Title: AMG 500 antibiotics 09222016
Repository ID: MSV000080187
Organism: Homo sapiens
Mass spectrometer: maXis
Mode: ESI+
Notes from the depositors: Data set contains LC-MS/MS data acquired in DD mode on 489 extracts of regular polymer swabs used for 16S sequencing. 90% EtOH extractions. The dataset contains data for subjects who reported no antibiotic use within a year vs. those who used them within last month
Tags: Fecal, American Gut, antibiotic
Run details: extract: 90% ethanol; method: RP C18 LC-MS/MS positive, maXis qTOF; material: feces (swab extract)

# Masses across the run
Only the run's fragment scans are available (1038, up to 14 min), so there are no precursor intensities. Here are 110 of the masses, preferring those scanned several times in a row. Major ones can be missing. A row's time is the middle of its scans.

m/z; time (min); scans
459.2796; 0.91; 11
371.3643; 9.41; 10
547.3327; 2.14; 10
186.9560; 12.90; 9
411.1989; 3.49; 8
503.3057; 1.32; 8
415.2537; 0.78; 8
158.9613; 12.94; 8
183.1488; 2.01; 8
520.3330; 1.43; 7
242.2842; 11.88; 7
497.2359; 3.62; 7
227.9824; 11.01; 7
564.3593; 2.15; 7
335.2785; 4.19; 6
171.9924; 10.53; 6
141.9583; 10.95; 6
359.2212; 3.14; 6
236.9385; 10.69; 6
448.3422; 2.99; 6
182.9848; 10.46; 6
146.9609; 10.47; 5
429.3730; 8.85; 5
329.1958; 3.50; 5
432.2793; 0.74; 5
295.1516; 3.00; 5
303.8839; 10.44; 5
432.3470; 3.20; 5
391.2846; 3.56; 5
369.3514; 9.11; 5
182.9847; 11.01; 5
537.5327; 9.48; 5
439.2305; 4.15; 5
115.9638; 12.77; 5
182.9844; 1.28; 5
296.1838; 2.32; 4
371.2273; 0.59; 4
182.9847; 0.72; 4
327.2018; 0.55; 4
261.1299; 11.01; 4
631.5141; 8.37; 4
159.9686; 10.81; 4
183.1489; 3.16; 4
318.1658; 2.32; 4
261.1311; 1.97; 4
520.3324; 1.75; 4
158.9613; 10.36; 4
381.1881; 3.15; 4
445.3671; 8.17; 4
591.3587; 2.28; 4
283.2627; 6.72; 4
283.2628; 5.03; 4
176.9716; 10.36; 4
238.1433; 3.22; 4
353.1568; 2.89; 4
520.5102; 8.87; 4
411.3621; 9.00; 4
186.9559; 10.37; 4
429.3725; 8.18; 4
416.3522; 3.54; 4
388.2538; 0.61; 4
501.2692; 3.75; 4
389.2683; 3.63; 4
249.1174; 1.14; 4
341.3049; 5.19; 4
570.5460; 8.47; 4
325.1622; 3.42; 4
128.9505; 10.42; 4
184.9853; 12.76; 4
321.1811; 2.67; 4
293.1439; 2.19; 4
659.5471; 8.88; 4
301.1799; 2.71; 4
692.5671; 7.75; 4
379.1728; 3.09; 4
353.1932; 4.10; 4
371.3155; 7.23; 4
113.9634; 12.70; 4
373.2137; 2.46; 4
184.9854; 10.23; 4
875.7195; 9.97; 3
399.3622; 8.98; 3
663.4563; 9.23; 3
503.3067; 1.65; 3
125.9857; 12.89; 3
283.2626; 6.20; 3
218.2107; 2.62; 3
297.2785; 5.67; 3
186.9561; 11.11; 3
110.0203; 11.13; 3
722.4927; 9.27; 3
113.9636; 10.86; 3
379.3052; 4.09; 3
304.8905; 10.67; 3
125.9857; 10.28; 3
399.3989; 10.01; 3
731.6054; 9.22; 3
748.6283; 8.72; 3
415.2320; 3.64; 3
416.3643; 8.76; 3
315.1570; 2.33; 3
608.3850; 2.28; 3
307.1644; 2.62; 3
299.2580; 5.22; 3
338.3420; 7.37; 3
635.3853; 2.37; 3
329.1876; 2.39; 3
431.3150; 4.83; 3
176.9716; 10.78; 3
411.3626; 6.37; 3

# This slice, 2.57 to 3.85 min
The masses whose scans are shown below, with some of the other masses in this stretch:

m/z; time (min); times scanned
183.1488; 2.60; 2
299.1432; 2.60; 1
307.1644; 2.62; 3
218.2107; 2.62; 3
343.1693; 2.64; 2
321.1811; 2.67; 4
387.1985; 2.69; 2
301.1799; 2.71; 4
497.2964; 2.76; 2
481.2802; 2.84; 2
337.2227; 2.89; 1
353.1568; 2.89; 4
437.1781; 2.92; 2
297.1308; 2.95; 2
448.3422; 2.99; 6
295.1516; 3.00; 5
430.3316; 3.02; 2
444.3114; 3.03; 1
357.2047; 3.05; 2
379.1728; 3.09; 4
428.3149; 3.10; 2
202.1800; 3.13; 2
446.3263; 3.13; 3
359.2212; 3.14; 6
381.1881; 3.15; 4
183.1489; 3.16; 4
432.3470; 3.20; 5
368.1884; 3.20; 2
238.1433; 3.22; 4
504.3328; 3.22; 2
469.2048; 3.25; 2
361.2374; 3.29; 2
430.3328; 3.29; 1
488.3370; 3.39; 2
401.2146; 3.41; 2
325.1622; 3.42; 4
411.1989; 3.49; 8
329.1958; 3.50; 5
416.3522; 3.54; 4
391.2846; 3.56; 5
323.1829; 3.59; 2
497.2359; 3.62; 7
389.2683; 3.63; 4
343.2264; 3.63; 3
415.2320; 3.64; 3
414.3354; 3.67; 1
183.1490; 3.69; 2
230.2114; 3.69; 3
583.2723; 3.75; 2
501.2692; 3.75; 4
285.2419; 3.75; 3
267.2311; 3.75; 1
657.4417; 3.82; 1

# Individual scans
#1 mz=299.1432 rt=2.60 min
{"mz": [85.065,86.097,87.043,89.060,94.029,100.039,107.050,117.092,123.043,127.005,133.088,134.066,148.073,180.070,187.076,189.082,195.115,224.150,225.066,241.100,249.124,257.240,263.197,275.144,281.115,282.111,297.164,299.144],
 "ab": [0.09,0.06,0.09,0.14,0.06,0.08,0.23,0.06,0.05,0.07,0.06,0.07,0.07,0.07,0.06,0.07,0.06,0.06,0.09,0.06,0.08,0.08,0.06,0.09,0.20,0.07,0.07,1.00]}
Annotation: Low-mass fragments fit 117.092 C6H13O2+, 107.050 C7H7O+, 100.039 C4H6NO2+, 94.029 C5H4NO+, 89.060 C4H9O2+, 87.043 C4H7O2+, 86.097 C5H12N+, 85.065 C5H9O+.

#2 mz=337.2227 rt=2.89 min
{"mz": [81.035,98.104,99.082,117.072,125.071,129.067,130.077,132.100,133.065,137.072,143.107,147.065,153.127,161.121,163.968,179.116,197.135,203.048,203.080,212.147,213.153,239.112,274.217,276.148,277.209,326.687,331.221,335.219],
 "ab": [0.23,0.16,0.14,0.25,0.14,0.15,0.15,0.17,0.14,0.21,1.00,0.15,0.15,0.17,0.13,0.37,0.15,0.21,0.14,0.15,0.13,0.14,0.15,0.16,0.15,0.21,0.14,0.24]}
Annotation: Low-mass fragments fit 143.107 C8H15O2+.

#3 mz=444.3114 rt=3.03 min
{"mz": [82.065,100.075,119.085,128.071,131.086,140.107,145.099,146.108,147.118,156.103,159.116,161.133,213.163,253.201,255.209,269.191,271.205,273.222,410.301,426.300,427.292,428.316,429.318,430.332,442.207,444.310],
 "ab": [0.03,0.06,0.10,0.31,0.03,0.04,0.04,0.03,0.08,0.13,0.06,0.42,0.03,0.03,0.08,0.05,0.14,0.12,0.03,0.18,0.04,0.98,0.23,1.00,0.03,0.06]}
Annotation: Ion formula probably C27H42NO4+.

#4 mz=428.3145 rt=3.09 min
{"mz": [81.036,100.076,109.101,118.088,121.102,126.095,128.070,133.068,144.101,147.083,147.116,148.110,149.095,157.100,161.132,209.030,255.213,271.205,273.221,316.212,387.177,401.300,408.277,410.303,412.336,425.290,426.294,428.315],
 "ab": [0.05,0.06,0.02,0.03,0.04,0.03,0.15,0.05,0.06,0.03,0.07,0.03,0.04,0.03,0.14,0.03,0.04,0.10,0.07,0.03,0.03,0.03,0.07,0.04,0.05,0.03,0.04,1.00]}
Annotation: Ion formula probably C27H42NO3+. Estimated probability 0.67.
Annotated peaks: 428.315 C27H42NO3+ precursor; 410.303 C27H40NO2+ (H2O lost); 273.221 C19H29O+; 271.205 C19H27O+; 161.132 C12H17+; 149.095 C10H13O+; 147.116 C11H15+; 144.101 C7H14NO2+; 128.070 C6H10NO2+; 121.102 C9H13+; 109.101 C8H13+; 100.076 C5H10NO+

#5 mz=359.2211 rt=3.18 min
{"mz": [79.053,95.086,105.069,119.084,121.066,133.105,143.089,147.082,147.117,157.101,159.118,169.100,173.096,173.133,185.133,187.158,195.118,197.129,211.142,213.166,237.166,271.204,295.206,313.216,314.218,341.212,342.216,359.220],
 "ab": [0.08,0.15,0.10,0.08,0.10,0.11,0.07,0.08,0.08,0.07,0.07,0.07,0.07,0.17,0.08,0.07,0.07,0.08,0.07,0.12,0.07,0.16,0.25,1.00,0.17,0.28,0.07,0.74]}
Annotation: Likely formula C22H30O4 ([M+H]+, ion C22H31O4+). Estimated probability 0.91.
Annotated peaks: 359.220 C22H31O4+ precursor; 341.212 C22H29O3+ (H2O lost); 313.216 C21H29O2+ (CH2O2 lost); 295.206 C21H27O+ (CH2O2 + H2O lost); 271.204 C19H27O+ (C3H4O3 lost); 185.133 C14H17+; 173.133 C13H17+; 173.096 C12H13O+; 157.101 C12H13+; 147.117 C11H15+; 121.066 C8H9O+; 105.069 C8H9+; 95.086 C7H11+; 79.053 C6H7+
Possible structures for C22H30O4 [M+H]+ (probability): CC(=O)C1CCC2C3CCC4=CC(=O)CCC4(C)C3C(OC=O)CC12C, p=0.15; CC(=O)C1CCC2C3CCC4=CC(=O)CC(C(=O)O)C4(C)C3CCC12C, p=0.06; 3-hydroxy-9-oxo-9,10-seco-23,24-bisnor-1,3,5-cholatrienoate, Cc1ccc(O)cc1CCC1C(=O)CCC2(C)C(C(C)C(=O)O)CCC12, p=0.05; other, p=0.74

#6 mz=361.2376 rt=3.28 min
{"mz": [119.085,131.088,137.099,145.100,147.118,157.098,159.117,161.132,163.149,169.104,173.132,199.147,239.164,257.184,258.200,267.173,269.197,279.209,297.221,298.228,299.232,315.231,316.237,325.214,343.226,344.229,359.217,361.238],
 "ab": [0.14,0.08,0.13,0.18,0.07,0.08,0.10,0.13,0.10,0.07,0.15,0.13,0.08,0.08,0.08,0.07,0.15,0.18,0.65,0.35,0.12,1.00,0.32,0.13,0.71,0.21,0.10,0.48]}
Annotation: Likely formula C22H32O4 ([M+H]+, ion C22H33O4+). Estimated probability 0.93.
Annotated peaks: 361.238 C22H33O4+ precursor; 343.226 C22H31O3+ (H2O lost); 325.214 C22H29O2+ (2 H2O lost); 315.231 C21H31O2+ (CH2O2 lost); 298.228 C21H30O+•; 297.221 C21H29O+ (CH2O2 + H2O lost); 279.209 C21H27+; 267.173 C19H23O+; 239.164 C14H23O3+; 199.147 C15H19+; 173.132 C13H17+; 163.149 C12H19+; 161.132 C12H17+; 159.117 C12H15+; 147.118 C11H15+; 145.100 C11H13+; 119.085 C9H11+
Possible structures for C22H32O4 [M+H]+ (probability): CC(C(=O)O)C1CCC2C3CCC4CC5CCC4(C)C3(O5)C(=O)CC12C, p=0.10; CC(=O)C1(O)CCC2C3CC=C4CC(OC=O)CCC4(C)C3CCC21C, p=0.03; CC(=O)C1(C(=O)O)CCC2C3CC=C4CC(O)CCC4(C)C3CCC21C, p=0.03; other, p=0.84

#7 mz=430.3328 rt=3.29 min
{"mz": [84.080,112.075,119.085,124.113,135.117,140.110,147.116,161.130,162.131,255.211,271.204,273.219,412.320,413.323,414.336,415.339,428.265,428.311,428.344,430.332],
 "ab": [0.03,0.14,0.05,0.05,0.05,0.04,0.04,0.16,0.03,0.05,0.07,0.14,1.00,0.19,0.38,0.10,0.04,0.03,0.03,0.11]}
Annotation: Ion formula C27H44NO3+; adduct and structure open. Estimated probability 1.00.
Annotated peaks: 430.332 C27H44NO3+ precursor; 412.320 C27H42NO2+ (H2O lost); 273.219 C19H29O+; 271.204 C19H27O+; 255.211 C19H27+; 135.117 C10H15+; 124.113 C8H14N+; 119.085 C9H11+; 112.075 C6H10NO+

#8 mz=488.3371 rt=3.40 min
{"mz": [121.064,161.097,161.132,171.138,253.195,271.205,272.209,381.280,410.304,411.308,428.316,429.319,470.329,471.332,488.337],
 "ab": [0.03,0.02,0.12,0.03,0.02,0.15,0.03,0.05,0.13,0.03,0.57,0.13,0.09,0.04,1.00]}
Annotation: Ion formula C29H46NO5+; adduct and structure open. Estimated probability 1.00. Likely class: Steroids and steroid derivatives.
Annotated peaks: 488.337 C29H46NO5+ precursor; 470.329 C29H44NO4+ (H2O lost); 428.316 C27H42NO3+ (C2H4O2 lost); 410.304 C27H40NO2+ (C2H6O3 lost); 381.280 C26H37O2+; 271.205 C19H27O+; 171.138 C10H19O2+; 161.132 C12H17+; 121.064 C8H9O+

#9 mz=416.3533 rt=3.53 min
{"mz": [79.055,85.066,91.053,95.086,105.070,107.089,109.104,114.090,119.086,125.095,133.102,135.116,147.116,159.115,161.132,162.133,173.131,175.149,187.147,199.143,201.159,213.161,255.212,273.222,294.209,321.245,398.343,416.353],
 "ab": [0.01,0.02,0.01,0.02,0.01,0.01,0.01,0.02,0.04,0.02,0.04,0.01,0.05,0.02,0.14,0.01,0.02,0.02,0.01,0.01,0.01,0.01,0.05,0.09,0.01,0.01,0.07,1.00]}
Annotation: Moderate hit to Tomatidine, CC1CCC2(NC1)OC1CC3C4CCC5CC(O)CCC5(C)C4CCC3(C)C1C2C; C27H45NO2 as [M+H]+. The formula is firmer than the structure. Compound class: Lipids and lipid-like molecules > Steroids and steroid derivatives.
Annotated peaks: 416.353 C27H46NO2+ precursor; 398.343 C27H44NO+ (H2O lost); 273.222 C19H29O+; 187.147 C14H19+; 175.149 C13H19+; 173.131 C13H17+; 161.132 C12H17+; 147.116 C11H15+; 135.116 C10H15+; 133.102 C10H13+; 119.086 C9H11+; 105.070 C8H9+; 95.086 C7H11+

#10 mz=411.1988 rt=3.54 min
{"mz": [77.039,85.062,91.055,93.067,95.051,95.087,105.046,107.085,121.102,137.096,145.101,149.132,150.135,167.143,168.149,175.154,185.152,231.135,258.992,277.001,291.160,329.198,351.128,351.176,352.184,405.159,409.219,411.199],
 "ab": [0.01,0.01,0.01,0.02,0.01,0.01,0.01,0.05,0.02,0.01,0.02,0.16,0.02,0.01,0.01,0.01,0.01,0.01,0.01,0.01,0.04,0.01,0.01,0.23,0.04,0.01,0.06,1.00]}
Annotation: Likely formula C19H32O8 ([M+Na]+, ion C19H32NaO8+). Estimated probability 0.96. Likely class: Carboxylic acids and derivatives.
Annotated peaks: 411.199 C19H32NaO8+ precursor; 351.176 C17H28NaO6+ (C2H4O2 lost); 329.198 C17H29O6+ (C2H3NaO2 lost); 291.160 C17H23O4+; 231.135 C13H20NaO2+; 149.132 C11H17+; 145.101 C11H13+; 121.102 C9H13+; 107.085 C8H11+; 77.039 C6H5+

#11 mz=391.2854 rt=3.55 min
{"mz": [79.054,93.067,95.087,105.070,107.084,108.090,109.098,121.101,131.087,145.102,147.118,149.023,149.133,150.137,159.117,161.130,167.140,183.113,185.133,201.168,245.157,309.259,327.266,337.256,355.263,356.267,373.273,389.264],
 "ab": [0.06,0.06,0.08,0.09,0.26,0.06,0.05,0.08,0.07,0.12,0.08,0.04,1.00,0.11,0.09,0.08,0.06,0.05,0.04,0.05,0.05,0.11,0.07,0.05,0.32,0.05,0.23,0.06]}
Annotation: Likely formula C24H38O4 ([M+H]+, ion C24H39O4+). Estimated probability 0.93. Likely class: Steroids and steroid derivatives.
Annotated peaks: 373.273 C24H37O3+ (H2O lost); 355.263 C24H35O2+ (2 H2O lost); 327.266 C23H35O+ (CH2O2 + H2O lost); 309.259 C23H33+; 185.133 C14H17+; 159.117 C12H15+; 149.133 C11H17+; 149.023 C8H5O3+; 147.118 C11H15+; 145.102 C11H13+; 121.101 C9H13+; 105.070 C8H9+; 79.054 C6H7+
Possible structures for C24H38O4 [M+H]+ (probability): 12-Ketolithocholic acid, CC(CCC(=O)O)C1CCC2C3CCC4CC(O)CCC4(C)C3CC(=O)C12C, p=0.20; 3beta-Hydroxy-11-oxo-5beta-cholan-24-oic Acid, CC(CCC(=O)O)C1CCC2C3CCC4CC(O)CCC4(C)C3C(=O)CC12C, p=0.06; 3a,7k-chenodeoxy-cholic-acid, CC(CCC(=O)O)C1CCC2C3C(=O)CC4CC(O)CCC4(C)C3CCC12C, p=0.06; 7beta-Hydroxy-12-oxo-5beta-cholan-24-oic Acid, CC(CCC(=O)O)C1CCC2C3C(O)CC4CCCCC4(C)C3CC(=O)C12C, p=0.03; other, p=0.65

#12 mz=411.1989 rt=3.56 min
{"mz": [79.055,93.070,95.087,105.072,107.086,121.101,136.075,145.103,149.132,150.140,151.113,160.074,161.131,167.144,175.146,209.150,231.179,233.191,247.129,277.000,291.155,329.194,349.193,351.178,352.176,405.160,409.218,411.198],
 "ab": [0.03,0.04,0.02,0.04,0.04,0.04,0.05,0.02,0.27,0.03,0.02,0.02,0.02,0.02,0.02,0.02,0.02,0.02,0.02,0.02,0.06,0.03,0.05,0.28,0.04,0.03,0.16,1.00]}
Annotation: Likely formula C19H32O8 ([M+Na]+, ion C19H32NaO8+). Estimated probability 0.95. Likely class: Carboxylic acids and derivatives.
Annotated peaks: 411.198 C19H32NaO8+ precursor; 351.178 C17H28NaO6+ (C2H4O2 lost); 291.155 C15H24NaO4+; 247.129 C13H20NaO3+; 233.191 C16H25O+; 209.150 C11H22NaO2+; 167.144 C11H19O+; 149.132 C11H17+; 121.101 C9H13+; 107.086 C8H11+; 93.070 C7H9+

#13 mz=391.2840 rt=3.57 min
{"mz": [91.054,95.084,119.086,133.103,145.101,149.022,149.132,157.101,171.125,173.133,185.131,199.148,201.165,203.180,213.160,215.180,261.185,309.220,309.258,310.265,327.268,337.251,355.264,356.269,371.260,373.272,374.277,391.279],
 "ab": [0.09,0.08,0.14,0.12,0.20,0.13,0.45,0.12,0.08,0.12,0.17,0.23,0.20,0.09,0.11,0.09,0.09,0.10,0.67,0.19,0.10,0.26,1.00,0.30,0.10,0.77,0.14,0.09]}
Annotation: Tentative: 12-Ketolithocholic acid (C24H38O4, [M+H]+), CC(CCC(=O)O)C1CCC2C3CCC4CC(O)CCC4(C)C3CC(=O)C12C, or a close isomer. (Steroids and steroid derivatives).
Annotated peaks: 373.272 C24H37O3+ (H2O lost); 355.264 C24H35O2+ (2 H2O lost); 337.251 C24H33O+ (3 H2O lost); 327.268 C23H35O+ (CH2O2 + H2O lost); 309.258 C23H33+; 261.185 C17H25O2+; 215.180 C16H23+; 199.148 C15H19+; 173.133 C13H17+; 149.132 C11H17+; 145.101 C11H13+; 119.086 C9H11+

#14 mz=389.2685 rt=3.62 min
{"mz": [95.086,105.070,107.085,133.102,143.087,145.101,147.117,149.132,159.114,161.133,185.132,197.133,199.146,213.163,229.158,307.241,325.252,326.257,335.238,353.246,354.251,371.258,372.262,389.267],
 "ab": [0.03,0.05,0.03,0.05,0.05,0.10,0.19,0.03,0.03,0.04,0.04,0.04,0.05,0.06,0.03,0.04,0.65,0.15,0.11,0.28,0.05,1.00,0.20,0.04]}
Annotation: Ion formula C24H37O4+; adduct and structure open. Estimated probability 1.00. Likely class: Steroids and steroid derivatives.
Annotated peaks: 389.267 C24H37O4+ precursor; 371.258 C24H35O3+ (H2O lost); 353.246 C24H33O2+ (2 H2O lost); 335.238 C24H31O+ (3 H2O lost); 325.252 C23H33O+ (CH2O2 + H2O lost); 307.241 C23H31+; 213.163 C16H21+; 197.133 C15H17+; 147.117 C11H15+; 145.101 C11H13+; 133.102 C10H13+; 105.070 C8H9+

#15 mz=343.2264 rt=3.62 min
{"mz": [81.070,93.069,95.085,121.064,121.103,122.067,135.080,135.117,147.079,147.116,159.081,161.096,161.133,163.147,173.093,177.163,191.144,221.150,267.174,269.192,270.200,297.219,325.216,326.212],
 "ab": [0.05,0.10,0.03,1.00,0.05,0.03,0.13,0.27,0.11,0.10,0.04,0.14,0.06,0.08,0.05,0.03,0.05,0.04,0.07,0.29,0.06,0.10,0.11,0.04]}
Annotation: Likely formula C22H30O3 ([M+H]+, ion C22H31O3+). Estimated probability 0.96. Likely class: Steroids and steroid derivatives.
Annotated peaks: 325.216 C22H29O2+ (H2O lost); 267.174 C19H23O+ (C3H8O2 lost); 191.144 C13H19O+; 163.147 C12H19+; 161.133 C12H17+; 161.096 C11H13O+; 147.116 C11H15+; 147.079 C10H11O+; 135.117 C10H15+; 135.080 C9H11O+; 121.064 C8H9O+; 93.069 C7H9+; 81.070 C6H9+
Possible structures for C22H30O3 [M+H]+ (probability): 3-oxo-23,24-bisnorchola-1,4-dien-22-oate, CC(C(=O)O)C1CCC2C3CCC4=CC(=O)C=CC4(C)C3CCC12C, p=0.34; other, p=0.66

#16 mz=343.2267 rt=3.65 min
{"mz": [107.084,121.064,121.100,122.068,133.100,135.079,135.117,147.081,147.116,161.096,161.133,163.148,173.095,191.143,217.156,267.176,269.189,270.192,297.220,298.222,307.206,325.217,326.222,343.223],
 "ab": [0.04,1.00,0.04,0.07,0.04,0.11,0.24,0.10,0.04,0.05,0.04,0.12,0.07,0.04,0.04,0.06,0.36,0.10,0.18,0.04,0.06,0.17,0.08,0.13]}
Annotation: Likely formula C22H30O3 ([M+H]+, ion C22H31O3+). Estimated probability 0.98. Likely class: Steroids and steroid derivatives.
Annotated peaks: 343.223 C22H31O3+ precursor; 325.217 C22H29O2+ (H2O lost); 307.206 C22H27O+ (2 H2O lost); 297.220 C21H29O+ (CH2O2 lost); 269.189 C19H25O+ (C3H6O2 lost); 173.095 C12H13O+; 163.148 C12H19+; 161.096 C11H13O+; 147.116 C11H15+; 147.081 C10H11O+; 135.117 C10H15+; 121.064 C8H9O+
Possible structures for C22H30O3 [M+H]+ (probability): 3-oxo-23,24-bisnorchola-1,4-dien-22-oate, CC(C(=O)O)C1CCC2C3CCC4=CC(=O)C=CC4(C)C3CCC12C, p=0.34; other, p=0.66

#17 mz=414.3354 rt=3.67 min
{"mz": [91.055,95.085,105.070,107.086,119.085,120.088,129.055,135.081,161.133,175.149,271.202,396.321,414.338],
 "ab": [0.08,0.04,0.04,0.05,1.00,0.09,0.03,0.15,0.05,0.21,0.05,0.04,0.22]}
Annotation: Ion formula probably C27H44NO2+. Estimated probability 0.86.
Annotated peaks: 414.338 C27H44NO2+ precursor; 175.149 C13H19+; 161.133 C12H17+; 135.081 C9H11O+; 119.085 C9H11+; 107.086 C8H11+; 91.055 C7H7+
Possible structures (probability): Rubijervine, CC1CCC2C(C)C3C(CC4C5CC=C6CC(O)CCC6(C)C5CC(O)C43C)N2C1 as [M+H]+, p=0.25; Ebeiedinone, CC1CCC2C(C)C3CCC4C(CC5C4CC(=O)C4CC(O)CCC45C)C3CN2C1 as [M+H]+, p=0.18; Peimine, CC1CCC2N(C1)CC1C3CC4C(CC(O)C5CC(O)CCC54C)C3CCC1C2(C)O as [M+H-H2O]+, p=0.09; Leptinidine, CC1CC(O)C2C(C)C3C(CC4C5CC=C6CC(O)CCC6(C)C5CCC43C)N2C1 as [M+H]+, p=0.04; Isorubijervine, CC1CCC2C(C)C3C(CC4C5CC=C6CC(O)CCC6(C)C5CCC43CO)N2C1 as [M+H]+, p=0.04; other, p=0.40

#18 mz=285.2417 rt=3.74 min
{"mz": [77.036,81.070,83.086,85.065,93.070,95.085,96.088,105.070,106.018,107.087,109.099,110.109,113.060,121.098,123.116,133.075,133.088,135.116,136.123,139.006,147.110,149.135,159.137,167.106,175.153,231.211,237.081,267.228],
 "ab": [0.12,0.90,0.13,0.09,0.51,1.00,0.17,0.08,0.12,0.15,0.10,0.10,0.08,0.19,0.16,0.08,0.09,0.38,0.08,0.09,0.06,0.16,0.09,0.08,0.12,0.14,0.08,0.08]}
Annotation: Ion formula C17H33O3+; adduct and structure open. Estimated probability 1.00.
Annotated peaks: 231.211 C17H27+ (3 H2O lost); 159.137 C9H19O2+; 123.116 C9H15+; 113.060 C6H9O2+; 105.070 C8H9+; 95.085 C7H11+; 93.070 C7H9+; 85.065 C5H9O+; 83.086 C6H11+; 81.070 C6H9+

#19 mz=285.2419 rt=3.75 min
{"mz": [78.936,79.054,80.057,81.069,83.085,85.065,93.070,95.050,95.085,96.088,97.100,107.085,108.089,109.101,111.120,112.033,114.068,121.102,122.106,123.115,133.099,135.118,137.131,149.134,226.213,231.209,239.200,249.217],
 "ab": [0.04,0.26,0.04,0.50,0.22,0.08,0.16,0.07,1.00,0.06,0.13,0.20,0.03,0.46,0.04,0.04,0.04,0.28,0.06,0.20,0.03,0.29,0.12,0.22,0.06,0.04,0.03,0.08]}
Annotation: Level 3: related to the [M+H-H2O]+ ion of Avocadene 1-acetate, C=CCCCCCCCCCCCC(O)CC(O)COC(C)=O, with -C2H2 (-26.0157 Da). That gives C17H33O3+. The link is tentative.
Annotated peaks: 135.118 C10H15+; 121.102 C9H13+; 109.101 C8H13+; 107.085 C8H11+; 95.085 C7H11+; 95.050 C6H7O+; 93.070 C7H9+; 85.065 C5H9O+; 83.085 C6H11+; 81.069 C6H9+; 79.054 C6H7+

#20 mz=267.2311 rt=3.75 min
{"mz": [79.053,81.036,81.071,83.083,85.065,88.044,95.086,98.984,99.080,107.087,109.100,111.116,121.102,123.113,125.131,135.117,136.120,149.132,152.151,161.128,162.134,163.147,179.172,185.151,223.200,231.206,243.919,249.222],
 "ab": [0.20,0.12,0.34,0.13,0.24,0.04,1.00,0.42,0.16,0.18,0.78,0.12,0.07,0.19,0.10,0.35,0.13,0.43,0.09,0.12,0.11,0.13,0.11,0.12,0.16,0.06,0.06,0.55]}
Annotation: Ion formula C17H31O2+; adduct and structure open. Estimated probability 0.99.
Annotated peaks: 249.222 C17H29O+ (H2O lost); 149.132 C11H17+; 135.117 C10H15+; 125.131 C9H17+; 121.102 C9H13+; 111.116 C8H15+; 109.100 C8H13+; 99.080 C6H11O+; 95.086 C7H11+; 85.065 C5H9O+; 81.071 C6H9+

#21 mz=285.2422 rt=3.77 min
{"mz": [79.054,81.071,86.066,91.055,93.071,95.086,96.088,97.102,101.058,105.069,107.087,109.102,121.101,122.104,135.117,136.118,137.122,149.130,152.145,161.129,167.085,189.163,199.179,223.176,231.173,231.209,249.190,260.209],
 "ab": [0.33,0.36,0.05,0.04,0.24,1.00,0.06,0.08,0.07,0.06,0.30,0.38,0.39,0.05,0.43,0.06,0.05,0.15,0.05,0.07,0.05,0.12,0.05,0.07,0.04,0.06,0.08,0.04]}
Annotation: Ion formula C17H33O3+; adduct and structure open. Estimated probability 1.00.
Annotated peaks: 231.209 C17H27+ (3 H2O lost); 189.163 C14H21+; 135.117 C10H15+; 121.101 C9H13+; 109.102 C8H13+; 105.069 C8H9+; 95.086 C7H11+; 91.055 C7H7+; 81.071 C6H9+; 79.054 C6H7+

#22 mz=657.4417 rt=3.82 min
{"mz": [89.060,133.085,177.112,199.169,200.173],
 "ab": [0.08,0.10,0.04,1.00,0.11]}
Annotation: Ion formula C32H65O13+; adduct and structure open. Estimated probability 0.97.
Annotated peaks: 199.169 C12H23O2+; 177.112 C8H17O4+; 133.085 C6H13O3+; 89.060 C4H9O2+

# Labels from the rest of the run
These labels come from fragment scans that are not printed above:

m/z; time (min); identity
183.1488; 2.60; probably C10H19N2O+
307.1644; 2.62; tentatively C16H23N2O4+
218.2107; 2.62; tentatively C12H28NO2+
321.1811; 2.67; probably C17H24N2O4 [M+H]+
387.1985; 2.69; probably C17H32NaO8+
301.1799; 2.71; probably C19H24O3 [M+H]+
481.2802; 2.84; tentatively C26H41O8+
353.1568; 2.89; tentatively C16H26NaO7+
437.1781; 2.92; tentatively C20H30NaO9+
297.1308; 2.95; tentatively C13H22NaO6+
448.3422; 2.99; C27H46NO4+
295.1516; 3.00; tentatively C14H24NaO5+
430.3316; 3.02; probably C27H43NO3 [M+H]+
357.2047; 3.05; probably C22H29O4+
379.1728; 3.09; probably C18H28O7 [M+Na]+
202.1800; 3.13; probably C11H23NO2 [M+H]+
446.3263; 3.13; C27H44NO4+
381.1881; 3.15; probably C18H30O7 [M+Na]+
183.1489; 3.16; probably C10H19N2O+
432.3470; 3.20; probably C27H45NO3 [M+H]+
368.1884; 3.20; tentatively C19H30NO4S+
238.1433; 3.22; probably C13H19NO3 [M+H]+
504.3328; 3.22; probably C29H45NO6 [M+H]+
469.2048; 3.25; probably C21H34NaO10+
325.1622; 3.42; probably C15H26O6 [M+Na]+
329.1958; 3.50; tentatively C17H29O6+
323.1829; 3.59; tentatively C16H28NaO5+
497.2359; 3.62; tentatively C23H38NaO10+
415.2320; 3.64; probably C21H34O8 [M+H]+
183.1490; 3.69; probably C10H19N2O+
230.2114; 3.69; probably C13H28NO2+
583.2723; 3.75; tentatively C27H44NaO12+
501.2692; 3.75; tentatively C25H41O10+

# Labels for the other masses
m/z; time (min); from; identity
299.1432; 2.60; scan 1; no label
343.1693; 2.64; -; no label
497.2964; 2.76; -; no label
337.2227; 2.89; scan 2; no label
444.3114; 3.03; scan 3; tentatively C27H42NO4+
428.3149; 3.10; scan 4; tentatively C27H42NO3+
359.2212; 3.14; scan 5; probably C22H30O4 [M+H]+
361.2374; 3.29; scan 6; probably C22H32O4 [M+H]+
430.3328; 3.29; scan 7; C27H44NO3+
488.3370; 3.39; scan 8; C29H46NO5+
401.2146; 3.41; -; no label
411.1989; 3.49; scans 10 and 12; probably C19H32O8 [M+Na]+
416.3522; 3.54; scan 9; tentatively Tomatidine or an isomer, C27H45NO2 [M+H]+
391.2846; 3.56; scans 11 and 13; tentatively 12-Ketolithocholic acid or an isomer, C24H38O4 [M+H]+
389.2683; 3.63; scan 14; C24H37O4+
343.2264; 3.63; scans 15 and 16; probably C22H30O3 [M+H]+
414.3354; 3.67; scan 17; tentatively C27H44NO2+
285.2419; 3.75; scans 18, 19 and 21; C17H33O3+
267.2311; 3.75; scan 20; C17H31O2+
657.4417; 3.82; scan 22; C32H65O13+